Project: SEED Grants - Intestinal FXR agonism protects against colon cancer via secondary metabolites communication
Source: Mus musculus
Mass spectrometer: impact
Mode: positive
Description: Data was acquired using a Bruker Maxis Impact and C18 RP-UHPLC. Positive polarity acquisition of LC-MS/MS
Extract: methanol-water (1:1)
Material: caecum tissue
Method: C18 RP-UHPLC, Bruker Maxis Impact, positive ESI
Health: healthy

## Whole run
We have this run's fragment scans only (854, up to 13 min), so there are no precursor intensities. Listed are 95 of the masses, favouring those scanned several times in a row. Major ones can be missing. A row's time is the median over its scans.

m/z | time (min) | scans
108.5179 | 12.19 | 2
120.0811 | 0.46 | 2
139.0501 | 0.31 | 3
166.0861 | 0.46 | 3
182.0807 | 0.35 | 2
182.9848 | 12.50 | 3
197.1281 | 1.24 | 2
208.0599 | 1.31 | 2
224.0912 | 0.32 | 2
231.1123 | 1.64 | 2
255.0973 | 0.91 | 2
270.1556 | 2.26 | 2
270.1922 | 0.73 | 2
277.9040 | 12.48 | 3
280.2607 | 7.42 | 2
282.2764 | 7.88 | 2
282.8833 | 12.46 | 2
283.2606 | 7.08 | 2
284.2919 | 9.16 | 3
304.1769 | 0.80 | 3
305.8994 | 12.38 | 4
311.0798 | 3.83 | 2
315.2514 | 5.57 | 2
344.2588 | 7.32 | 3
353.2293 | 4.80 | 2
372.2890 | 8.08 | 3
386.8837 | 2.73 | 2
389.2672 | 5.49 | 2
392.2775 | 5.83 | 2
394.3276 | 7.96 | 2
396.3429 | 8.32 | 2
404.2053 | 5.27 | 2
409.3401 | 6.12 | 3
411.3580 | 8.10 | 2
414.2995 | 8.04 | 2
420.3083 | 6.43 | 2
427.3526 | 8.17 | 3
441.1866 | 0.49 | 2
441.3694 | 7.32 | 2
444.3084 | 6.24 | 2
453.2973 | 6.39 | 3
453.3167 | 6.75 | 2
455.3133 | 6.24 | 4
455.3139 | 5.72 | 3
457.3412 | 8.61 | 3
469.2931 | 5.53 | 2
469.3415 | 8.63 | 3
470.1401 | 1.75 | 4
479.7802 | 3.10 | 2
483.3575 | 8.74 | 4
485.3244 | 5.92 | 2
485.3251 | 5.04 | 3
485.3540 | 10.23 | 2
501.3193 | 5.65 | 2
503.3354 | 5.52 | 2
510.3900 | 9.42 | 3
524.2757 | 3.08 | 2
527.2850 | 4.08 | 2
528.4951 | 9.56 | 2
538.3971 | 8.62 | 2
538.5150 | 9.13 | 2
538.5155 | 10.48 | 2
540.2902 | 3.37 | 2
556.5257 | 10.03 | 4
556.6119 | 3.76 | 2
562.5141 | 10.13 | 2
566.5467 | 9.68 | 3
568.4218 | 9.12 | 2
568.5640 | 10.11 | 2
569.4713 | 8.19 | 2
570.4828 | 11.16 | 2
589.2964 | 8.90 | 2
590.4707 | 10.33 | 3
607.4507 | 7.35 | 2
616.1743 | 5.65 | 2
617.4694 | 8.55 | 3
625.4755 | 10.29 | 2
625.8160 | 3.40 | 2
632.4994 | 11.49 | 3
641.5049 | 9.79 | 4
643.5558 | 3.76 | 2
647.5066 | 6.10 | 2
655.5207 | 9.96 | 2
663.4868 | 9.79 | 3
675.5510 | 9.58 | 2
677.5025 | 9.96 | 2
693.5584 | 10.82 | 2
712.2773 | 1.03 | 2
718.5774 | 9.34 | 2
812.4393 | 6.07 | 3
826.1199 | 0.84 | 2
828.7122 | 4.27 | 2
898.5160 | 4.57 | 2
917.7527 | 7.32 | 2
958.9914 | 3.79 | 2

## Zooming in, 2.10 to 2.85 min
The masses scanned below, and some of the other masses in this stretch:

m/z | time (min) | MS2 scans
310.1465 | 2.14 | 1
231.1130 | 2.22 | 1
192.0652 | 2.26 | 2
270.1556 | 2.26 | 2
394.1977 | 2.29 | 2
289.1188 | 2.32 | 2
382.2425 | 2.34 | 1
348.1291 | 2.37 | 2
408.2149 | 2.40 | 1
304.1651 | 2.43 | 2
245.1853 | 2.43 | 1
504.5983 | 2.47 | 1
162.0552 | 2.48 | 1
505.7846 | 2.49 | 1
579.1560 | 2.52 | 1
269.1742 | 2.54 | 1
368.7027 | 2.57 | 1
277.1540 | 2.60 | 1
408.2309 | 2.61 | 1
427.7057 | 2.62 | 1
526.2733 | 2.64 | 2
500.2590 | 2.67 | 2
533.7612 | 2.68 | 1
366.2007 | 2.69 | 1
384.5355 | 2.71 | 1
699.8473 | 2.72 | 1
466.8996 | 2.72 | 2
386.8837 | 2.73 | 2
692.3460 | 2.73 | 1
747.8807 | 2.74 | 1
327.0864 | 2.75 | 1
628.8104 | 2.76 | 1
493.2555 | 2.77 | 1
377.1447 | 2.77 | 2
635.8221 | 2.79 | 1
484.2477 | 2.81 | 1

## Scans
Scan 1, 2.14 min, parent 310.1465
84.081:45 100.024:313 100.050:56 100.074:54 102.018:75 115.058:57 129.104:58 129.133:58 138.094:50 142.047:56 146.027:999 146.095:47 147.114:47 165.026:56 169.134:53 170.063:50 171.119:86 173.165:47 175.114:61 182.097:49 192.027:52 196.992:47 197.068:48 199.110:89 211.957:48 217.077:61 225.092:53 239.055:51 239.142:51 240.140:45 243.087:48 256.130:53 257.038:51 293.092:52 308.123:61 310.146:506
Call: Small ions: 129.104 C6H13N2O+, 102.018 C3H4NO3+.

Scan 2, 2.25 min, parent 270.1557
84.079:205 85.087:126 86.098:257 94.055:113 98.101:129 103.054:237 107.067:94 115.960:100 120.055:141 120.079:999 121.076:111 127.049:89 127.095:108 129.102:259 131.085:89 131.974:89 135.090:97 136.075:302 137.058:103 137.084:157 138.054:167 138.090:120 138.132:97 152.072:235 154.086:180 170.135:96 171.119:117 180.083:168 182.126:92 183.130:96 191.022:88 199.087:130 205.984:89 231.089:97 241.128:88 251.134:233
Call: Small ions: 86.098 C5H12N+, 84.079 C5H10N+. Often a marker: 86.098 (leucine or isoleucine immonium), 84.079 (lysine or pipecolate immonium); isomers are possible.

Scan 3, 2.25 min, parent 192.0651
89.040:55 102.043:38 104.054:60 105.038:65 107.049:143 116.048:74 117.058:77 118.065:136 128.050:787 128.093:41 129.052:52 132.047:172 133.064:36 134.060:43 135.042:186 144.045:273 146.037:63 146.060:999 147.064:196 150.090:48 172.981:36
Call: [M+H]+ of C10H9NO3; best candidate, uncertain: (2-oxo-2,3-dihydro-1H-indol-3-yl)acetic acid, O=C(O)CC1C(O)=Nc2ccccc21. A better scan would help confirm this. (p = 0.59).
Chance of each structure for C10H9NO3 [M+H]+:
- (2-oxo-2,3-dihydro-1H-indol-3-yl)acetic acid, O=C(O)CC1C(O)=Nc2ccccc21, p=0.59
- 3-(2-hydroxyacetyl)-1,3-dihydroindol-2-one, O=C(CO)C1C(=O)Nc2ccccc21, p=0.08
- other, p=0.33
Annotated peaks:
- m/z 146.060 C9H8NO+ (loss of CH2O2)
- m/z 144.045 C9H6NO+ (loss of CH4O2)
- m/z 135.042 C8H7O2+ (loss of C2H3NO)
- m/z 134.060 C8H8NO+ (loss of C2H2O2)
- m/z 128.050 C9H6N+ (loss of CH2O2 + H2O)
- m/z 118.065 C8H8N+ (loss of C2H2O3)
- m/z 116.048 C8H6N+ (loss of C2H4O3)
- m/z 107.049 C7H7O+ (loss of C3H3NO2)
- m/z 89.040 C7H5+

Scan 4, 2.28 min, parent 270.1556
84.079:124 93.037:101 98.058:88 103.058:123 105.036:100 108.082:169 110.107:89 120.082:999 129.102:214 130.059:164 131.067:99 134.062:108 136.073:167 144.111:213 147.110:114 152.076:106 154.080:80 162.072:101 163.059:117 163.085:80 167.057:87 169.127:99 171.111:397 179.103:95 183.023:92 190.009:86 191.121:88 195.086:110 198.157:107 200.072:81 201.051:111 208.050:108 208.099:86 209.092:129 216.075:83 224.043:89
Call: Small ions: 84.079 C5H10N+.

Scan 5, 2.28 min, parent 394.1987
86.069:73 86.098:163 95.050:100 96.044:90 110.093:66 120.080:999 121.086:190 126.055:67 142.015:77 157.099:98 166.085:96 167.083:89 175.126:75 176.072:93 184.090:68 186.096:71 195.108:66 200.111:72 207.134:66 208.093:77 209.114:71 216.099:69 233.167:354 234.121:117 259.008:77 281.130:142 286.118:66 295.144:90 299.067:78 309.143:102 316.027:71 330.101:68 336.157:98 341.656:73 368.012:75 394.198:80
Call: Ion formula probably C19H28N3O6+. A better scan would help confirm this. (p = 0.72).
Annotated peaks:
- m/z 394.198 precursor
- m/z 336.157 C16H22N3O5+ (loss of C3H6O)
- m/z 309.143 C15H21N2O5+ (loss of C4H7NO)
- m/z 295.144 C18H19N2O2+
- m/z 281.130 C17H17N2O2+
- m/z 233.167 C14H21N2O+
- m/z 208.093 C6H14N3O5+
- m/z 207.134 C8H19N2O4+
- m/z 167.083 C8H11N2O2+
- m/z 166.085 C9H12NO2+
- m/z 157.099 C12H13+
- m/z 126.055 C6H8NO2+
- m/z 120.080 C8H10N+
- m/z 96.044 C5H6NO+
- m/z 95.050 C6H7O+
- m/z 86.069 C3H8N3+

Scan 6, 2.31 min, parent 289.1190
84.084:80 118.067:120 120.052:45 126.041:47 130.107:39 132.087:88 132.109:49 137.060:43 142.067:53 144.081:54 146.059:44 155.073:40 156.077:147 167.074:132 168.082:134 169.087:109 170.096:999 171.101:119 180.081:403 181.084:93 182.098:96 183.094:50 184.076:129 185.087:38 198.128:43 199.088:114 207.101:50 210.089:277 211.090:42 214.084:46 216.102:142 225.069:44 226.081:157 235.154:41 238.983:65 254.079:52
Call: C15H17N2O4+; most likely C15H16N2O4 as [M+H]+. No structure assigned. (p = 0.93).
Chance of each structure for C15H16N2O4 [M+H]+:
- O=C(O)CCC1NC(C(=O)O)Cc2c1[nH]c1ccccc21, p=0.49
- O=C(O)CCC1(C(=O)O)NCCc2c1[nH]c1ccccc21, p=0.09
- other, p=0.42
Annotated peaks:
- m/z 254.079 C15H12NO3+ (loss of H2O + NH3)
- m/z 216.102 C13H14NO2+ (loss of C2H3NO2)
- m/z 214.084 C13H12NO2+ (loss of C2H5NO2)
- m/z 207.101 C12H15O3+ (loss of C3H2N2O)
- m/z 199.088 C12H11N2O+ (loss of C3H6O3)
- m/z 198.128 C14H16N+ (loss of CHNO4)
- m/z 184.076 C12H10NO+
- m/z 180.081 C13H10N+
- m/z 170.096 C12H12N+
- m/z 169.087 C9H13O3+
- m/z 146.059 C9H8NO+
- m/z 144.081 C10H10N+
- m/z 142.067 C10H8N+
- m/z 137.060 C8H9O2+

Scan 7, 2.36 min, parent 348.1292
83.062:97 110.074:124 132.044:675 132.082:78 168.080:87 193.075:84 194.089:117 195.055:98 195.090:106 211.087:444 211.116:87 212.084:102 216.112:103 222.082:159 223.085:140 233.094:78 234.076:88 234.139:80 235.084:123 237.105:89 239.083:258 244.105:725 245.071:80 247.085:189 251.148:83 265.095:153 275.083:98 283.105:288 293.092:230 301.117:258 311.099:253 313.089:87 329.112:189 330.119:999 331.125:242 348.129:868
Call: Neutral losses: H2O to 330.119. Ranked ion formulas (unconfirmed): C15H18N5O5+ 0.59. The first would be C15H17N5O5 as [M+H]+. Assuming C15H18N5O5+: fragment formulas: 330.119 C15H16N5O4+, 313.089 C15H13N4O4+, 239.083 C14H11N2O2+, 235.084 C10H11N4O3+, 233.094 C12H13N2O3+, 223.085 C14H11N2O+, 222.082 C5H12N5O5+, 216.112 C12H14N3O+, 211.116 C9H15N4O2+, 211.087 C13H11N2O+, 195.090 C13H11N2+, 195.055 C12H7N2O+, 193.075 C13H9N2+, 168.080 C12H10N+, 132.082 C9H10N+, 132.044 C8H6NO+, 83.062 C4H7N2+.

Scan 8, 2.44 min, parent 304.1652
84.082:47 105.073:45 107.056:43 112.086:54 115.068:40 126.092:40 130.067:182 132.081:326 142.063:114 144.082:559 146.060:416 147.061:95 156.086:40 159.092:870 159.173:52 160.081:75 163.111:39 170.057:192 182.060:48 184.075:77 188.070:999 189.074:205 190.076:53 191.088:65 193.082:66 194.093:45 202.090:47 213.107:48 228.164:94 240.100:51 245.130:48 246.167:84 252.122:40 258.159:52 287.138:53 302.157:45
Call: [M+H]+ of C16H21N3O3; a weak lead is Val-trp, CC(C)C(N)C(=O)NC(Cc1c[nH]c2ccccc12)C(=O)O or something close to it. (p = 0.59). Likely class: Carboxylic acids and derivatives.
Annotated peaks:
- m/z 287.138 C16H19N2O3+ (loss of NH3)
- m/z 258.159 C15H20N3O+ (loss of CH2O2)
- m/z 245.130 C14H17N2O2+ (loss of C2H5NO)
- m/z 240.100 C15H14NO2+
- m/z 194.093 C9H12N3O2+
- m/z 188.070 C11H10NO2+
- m/z 184.075 C12H10NO+
- m/z 170.057 C6H8N3O3+
- m/z 159.092 C10H11N2+
- m/z 146.060 C9H8NO+
- m/z 144.082 C10H10N+
- m/z 142.063 C10H8N+
- m/z 132.081 C9H10N+
- m/z 130.067 C9H8N+
- m/z 126.092 C7H12NO+
- m/z 112.086 C5H10N3+
- m/z 84.082 C5H10N+

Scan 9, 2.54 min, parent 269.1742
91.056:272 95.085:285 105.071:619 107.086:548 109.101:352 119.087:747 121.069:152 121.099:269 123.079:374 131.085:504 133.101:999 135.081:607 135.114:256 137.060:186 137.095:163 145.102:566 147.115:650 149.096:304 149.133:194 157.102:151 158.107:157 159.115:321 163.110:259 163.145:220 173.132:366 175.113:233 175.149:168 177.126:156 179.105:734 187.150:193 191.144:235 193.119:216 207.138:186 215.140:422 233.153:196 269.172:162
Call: Level 3: related to the [M+H]+ ion of Verrucarol, CC1=CC2OC3CC(O)C(C)(C2(CO)CC1)C31CO1, with +H2 (+2.0157 Da). 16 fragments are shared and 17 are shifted. Likely C15H24O4, observed as [M+H]+. Treat the relationship as a lead only.
Annotated peaks:
- m/z 269.172 precursor
- m/z 233.153 C15H21O2+ (loss of 2 H2O)
- m/z 215.140 C15H19O+ (loss of 3 H2O)
- m/z 191.144 C13H19O+ (loss of C2H6O3)
- m/z 187.150 C14H19+
- m/z 177.126 C12H17O+ (loss of C3H8O3)
- m/z 175.149 C13H19+ (loss of C2H6O4)
- m/z 175.113 C12H15O+
- m/z 173.132 C13H17+
- m/z 163.110 C11H15O+
- m/z 159.115 C12H15+
- m/z 157.102 C12H13+
- m/z 149.133 C11H17+
- m/z 149.096 C10H13O+
- m/z 147.115 C11H15+
- m/z 145.102 C11H13+
- m/z 137.095 C9H13O+
- m/z 135.081 C9H11O+
- m/z 133.101 C10H13+
- m/z 131.085 C10H11+
- m/z 123.079 C8H11O+
- m/z 121.099 C9H13+
- m/z 119.087 C9H11+
- m/z 109.101 C8H13+
- m/z 107.086 C8H11+
- m/z 105.071 C8H9+
- m/z 95.085 C7H11+

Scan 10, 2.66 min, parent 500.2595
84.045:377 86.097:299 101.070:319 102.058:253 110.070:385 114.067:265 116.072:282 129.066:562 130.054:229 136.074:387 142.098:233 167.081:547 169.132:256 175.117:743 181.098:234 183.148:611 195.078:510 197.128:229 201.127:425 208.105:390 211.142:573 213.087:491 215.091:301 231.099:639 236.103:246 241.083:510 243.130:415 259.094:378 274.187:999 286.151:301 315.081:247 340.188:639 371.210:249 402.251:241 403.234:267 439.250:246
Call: Ion formula probably C22H35N7NaO5+. This ion alone may not settle the call. (p = 0.51).
Annotated peaks:
- m/z 402.251 C21H32N5O3+ (loss of CH3N2NaO2)
- m/z 371.210 C20H27N4O3+
- m/z 315.081 C11H12N6NaO4+
- m/z 201.127 C14H17O+
- m/z 142.098 C6H12N3O+
- m/z 116.072 C5H10NO2+
- m/z 114.067 C4H8N3O+
- m/z 110.070 C5H8N3+
- m/z 101.070 C4H9N2O+
- m/z 86.097 C5H12N+
- m/z 84.045 C4H6NO+

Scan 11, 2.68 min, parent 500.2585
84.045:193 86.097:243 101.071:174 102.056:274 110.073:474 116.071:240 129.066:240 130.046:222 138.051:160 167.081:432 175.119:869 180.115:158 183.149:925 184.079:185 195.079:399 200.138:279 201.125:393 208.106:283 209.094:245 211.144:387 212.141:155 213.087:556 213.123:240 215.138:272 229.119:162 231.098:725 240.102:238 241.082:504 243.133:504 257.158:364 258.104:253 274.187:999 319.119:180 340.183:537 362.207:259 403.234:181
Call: Ion formula probably C22H35N7NaO5+. This ion alone may not settle the call. (p = 0.62).
Annotated peaks:
- m/z 183.149 C10H19N2O+
- m/z 116.071 C5H10NO2+
- m/z 102.056 C4H8NO2+
- m/z 101.071 C4H9N2O+
- m/z 86.097 C5H12N+
- m/z 84.045 C4H6NO+

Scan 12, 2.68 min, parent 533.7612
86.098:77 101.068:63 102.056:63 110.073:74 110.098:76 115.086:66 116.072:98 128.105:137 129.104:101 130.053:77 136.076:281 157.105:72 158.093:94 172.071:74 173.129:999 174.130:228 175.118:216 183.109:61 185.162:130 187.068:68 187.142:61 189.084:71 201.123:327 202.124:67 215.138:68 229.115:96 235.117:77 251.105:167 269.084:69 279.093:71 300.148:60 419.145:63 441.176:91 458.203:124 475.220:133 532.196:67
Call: Small ions: 116.072 C5H10NO2+, 115.086 C5H11N2O+, 110.098 C7H12N+, 102.056 C4H8NO2+.

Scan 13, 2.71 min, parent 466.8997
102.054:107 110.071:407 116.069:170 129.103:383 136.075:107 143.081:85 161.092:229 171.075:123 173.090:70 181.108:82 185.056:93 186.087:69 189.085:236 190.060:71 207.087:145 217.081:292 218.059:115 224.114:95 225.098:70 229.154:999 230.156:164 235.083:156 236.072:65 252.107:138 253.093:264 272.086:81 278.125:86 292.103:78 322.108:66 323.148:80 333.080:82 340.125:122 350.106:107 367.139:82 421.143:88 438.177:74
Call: Small ions: 116.069 C5H10NO2+, 102.054 C4H8NO2+.

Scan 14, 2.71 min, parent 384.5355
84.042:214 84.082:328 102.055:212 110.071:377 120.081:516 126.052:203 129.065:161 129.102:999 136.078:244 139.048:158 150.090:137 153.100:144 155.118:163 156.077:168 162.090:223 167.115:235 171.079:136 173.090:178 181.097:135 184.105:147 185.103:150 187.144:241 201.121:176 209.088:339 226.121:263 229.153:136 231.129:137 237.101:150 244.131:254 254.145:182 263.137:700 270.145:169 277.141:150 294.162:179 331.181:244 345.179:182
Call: Small ions: 102.055 C4H8NO2+, 84.082 C5H10N+. Often a marker: 84.082 (lysine or pipecolate immonium); isomers are possible.

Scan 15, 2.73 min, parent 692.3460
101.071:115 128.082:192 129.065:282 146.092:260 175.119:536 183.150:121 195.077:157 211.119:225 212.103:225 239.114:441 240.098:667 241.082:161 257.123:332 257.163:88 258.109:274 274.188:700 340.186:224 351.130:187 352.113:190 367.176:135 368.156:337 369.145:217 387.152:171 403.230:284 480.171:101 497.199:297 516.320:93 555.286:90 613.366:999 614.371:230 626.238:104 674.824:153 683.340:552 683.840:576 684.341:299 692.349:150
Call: Small ions: 101.071 C4H9N2O+.

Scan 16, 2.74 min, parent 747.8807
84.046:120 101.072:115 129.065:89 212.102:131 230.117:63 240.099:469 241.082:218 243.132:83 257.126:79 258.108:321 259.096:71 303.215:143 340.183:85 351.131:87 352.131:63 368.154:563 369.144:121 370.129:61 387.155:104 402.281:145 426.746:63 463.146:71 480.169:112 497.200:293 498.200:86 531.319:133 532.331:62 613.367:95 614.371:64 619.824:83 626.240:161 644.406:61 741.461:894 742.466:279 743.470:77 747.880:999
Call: Small ions: 101.072 C4H9N2O+, 84.046 C4H6NO+.

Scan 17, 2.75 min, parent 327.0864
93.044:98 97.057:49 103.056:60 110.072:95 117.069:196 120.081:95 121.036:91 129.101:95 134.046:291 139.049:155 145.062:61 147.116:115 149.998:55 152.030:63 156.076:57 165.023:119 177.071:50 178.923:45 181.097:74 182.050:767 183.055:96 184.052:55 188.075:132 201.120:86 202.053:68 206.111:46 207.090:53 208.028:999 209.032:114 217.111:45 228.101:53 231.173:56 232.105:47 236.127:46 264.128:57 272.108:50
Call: [M+H]+ of C11H14N6O4S; best candidate, uncertain: CSc1nc(NC(=O)NC(C(=O)O)C(C)O)c2[nH]cnc2n1. (p = 0.69).
Chance of each structure for C11H14N6O4S [M+H]+:
- CSc1nc(NC(=O)NC(C(=O)O)C(C)O)c2[nH]cnc2n1, p=0.69
- other, p=0.31
Annotated peaks:
- m/z 208.028 C7H6N5OS+
- m/z 202.053 C8H12NO3S+
- m/z 188.075 C8H14NO2S+
- m/z 184.052 C7H10N3OS+
- m/z 182.050 C6H8N5S+
- m/z 181.097 C9H13N2O2+
- m/z 165.023 C6H5N4S+
- m/z 156.076 C6H10N3O2+
- m/z 145.062 C5H9N2O3+
- m/z 139.049 C6H7N2O2+
- m/z 120.081 C8H10N+
- m/z 110.072 C5H8N3+
- m/z 103.056 C5H11S+
- m/z 93.044 C5H5N2+

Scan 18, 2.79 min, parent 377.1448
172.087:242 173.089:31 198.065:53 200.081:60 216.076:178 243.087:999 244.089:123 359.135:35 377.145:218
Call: C17H20N4O6, seen as [M+H]+. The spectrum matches Riboflavin, Cc1cc2nc3c(=O)[nH]c(=O)nc-3n(CC(O)C(O)C(O)CO)c2cc1C (MSI level 2).
Annotated peaks:
- m/z 377.145 precursor
- m/z 216.076 C11H10N3O2+
- m/z 200.081 C11H10N3O+
- m/z 198.065 C11H8N3O+
- m/z 172.087 C10H10N3+

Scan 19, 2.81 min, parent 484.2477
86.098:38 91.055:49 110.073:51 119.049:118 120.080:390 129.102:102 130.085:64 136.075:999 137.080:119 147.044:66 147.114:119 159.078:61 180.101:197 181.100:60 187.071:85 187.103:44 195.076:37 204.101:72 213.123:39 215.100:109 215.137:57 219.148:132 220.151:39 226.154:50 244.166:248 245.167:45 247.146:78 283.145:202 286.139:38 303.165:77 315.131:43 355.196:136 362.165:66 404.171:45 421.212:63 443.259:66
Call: Ranked ion formulas (unconfirmed): C19H38N3O11+ 0.10.

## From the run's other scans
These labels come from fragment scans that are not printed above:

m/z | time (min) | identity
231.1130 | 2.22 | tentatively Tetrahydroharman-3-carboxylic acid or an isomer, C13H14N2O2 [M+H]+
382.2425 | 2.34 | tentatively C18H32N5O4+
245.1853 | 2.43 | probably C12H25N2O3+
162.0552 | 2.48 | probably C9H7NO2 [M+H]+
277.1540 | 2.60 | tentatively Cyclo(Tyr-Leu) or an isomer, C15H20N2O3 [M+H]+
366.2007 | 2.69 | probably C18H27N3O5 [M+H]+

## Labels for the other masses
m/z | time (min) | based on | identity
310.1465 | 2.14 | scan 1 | unassigned
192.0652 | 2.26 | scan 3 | tentatively (2-oxo-2,3-dihydro-1H-indol-3-yl)acetic acid, C10H9NO3 [M+H]+
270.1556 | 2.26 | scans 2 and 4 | unassigned
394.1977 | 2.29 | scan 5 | tentatively C19H28N3O6+
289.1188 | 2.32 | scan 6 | probably C15H16N2O4 [M+H]+
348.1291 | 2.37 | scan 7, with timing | probably [M+2Na-H]+ of the molecule that gives 304.1651 (tentatively Val-trp or an isomer)
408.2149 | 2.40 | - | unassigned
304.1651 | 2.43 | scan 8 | tentatively Val-trp or an isomer, C16H21N3O3 [M+H]+
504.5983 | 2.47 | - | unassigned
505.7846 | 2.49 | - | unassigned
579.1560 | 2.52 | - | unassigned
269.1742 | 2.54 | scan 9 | probably C15H24O4 [M+H]+
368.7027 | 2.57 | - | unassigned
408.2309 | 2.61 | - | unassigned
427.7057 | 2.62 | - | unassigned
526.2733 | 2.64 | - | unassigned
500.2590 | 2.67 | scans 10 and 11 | tentatively C22H35N7NaO5+
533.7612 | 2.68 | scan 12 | unassigned
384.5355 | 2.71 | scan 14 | unassigned
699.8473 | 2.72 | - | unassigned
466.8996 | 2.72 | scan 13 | unassigned
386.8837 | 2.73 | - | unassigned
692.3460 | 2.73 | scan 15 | unassigned
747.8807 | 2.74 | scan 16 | unassigned
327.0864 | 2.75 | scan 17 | tentatively CSc1nc(NC(=O)NC(C(=O)O)C(C)O)c2[nH]cnc2n1, C11H14N6O4S [M+H]+
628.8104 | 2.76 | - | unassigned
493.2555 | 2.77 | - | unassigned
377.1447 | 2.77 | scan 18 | putatively Riboflavin, C17H20N4O6 [M+H]+
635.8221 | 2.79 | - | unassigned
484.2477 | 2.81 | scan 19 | unassigned

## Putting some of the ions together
- At 2.43 min, 2 masses probably come from one molecule, tentatively Val-trp or an isomer (C16H21N3O3): 304.1651 [M+H]+ and 348.1291 [M+2Na-H]+.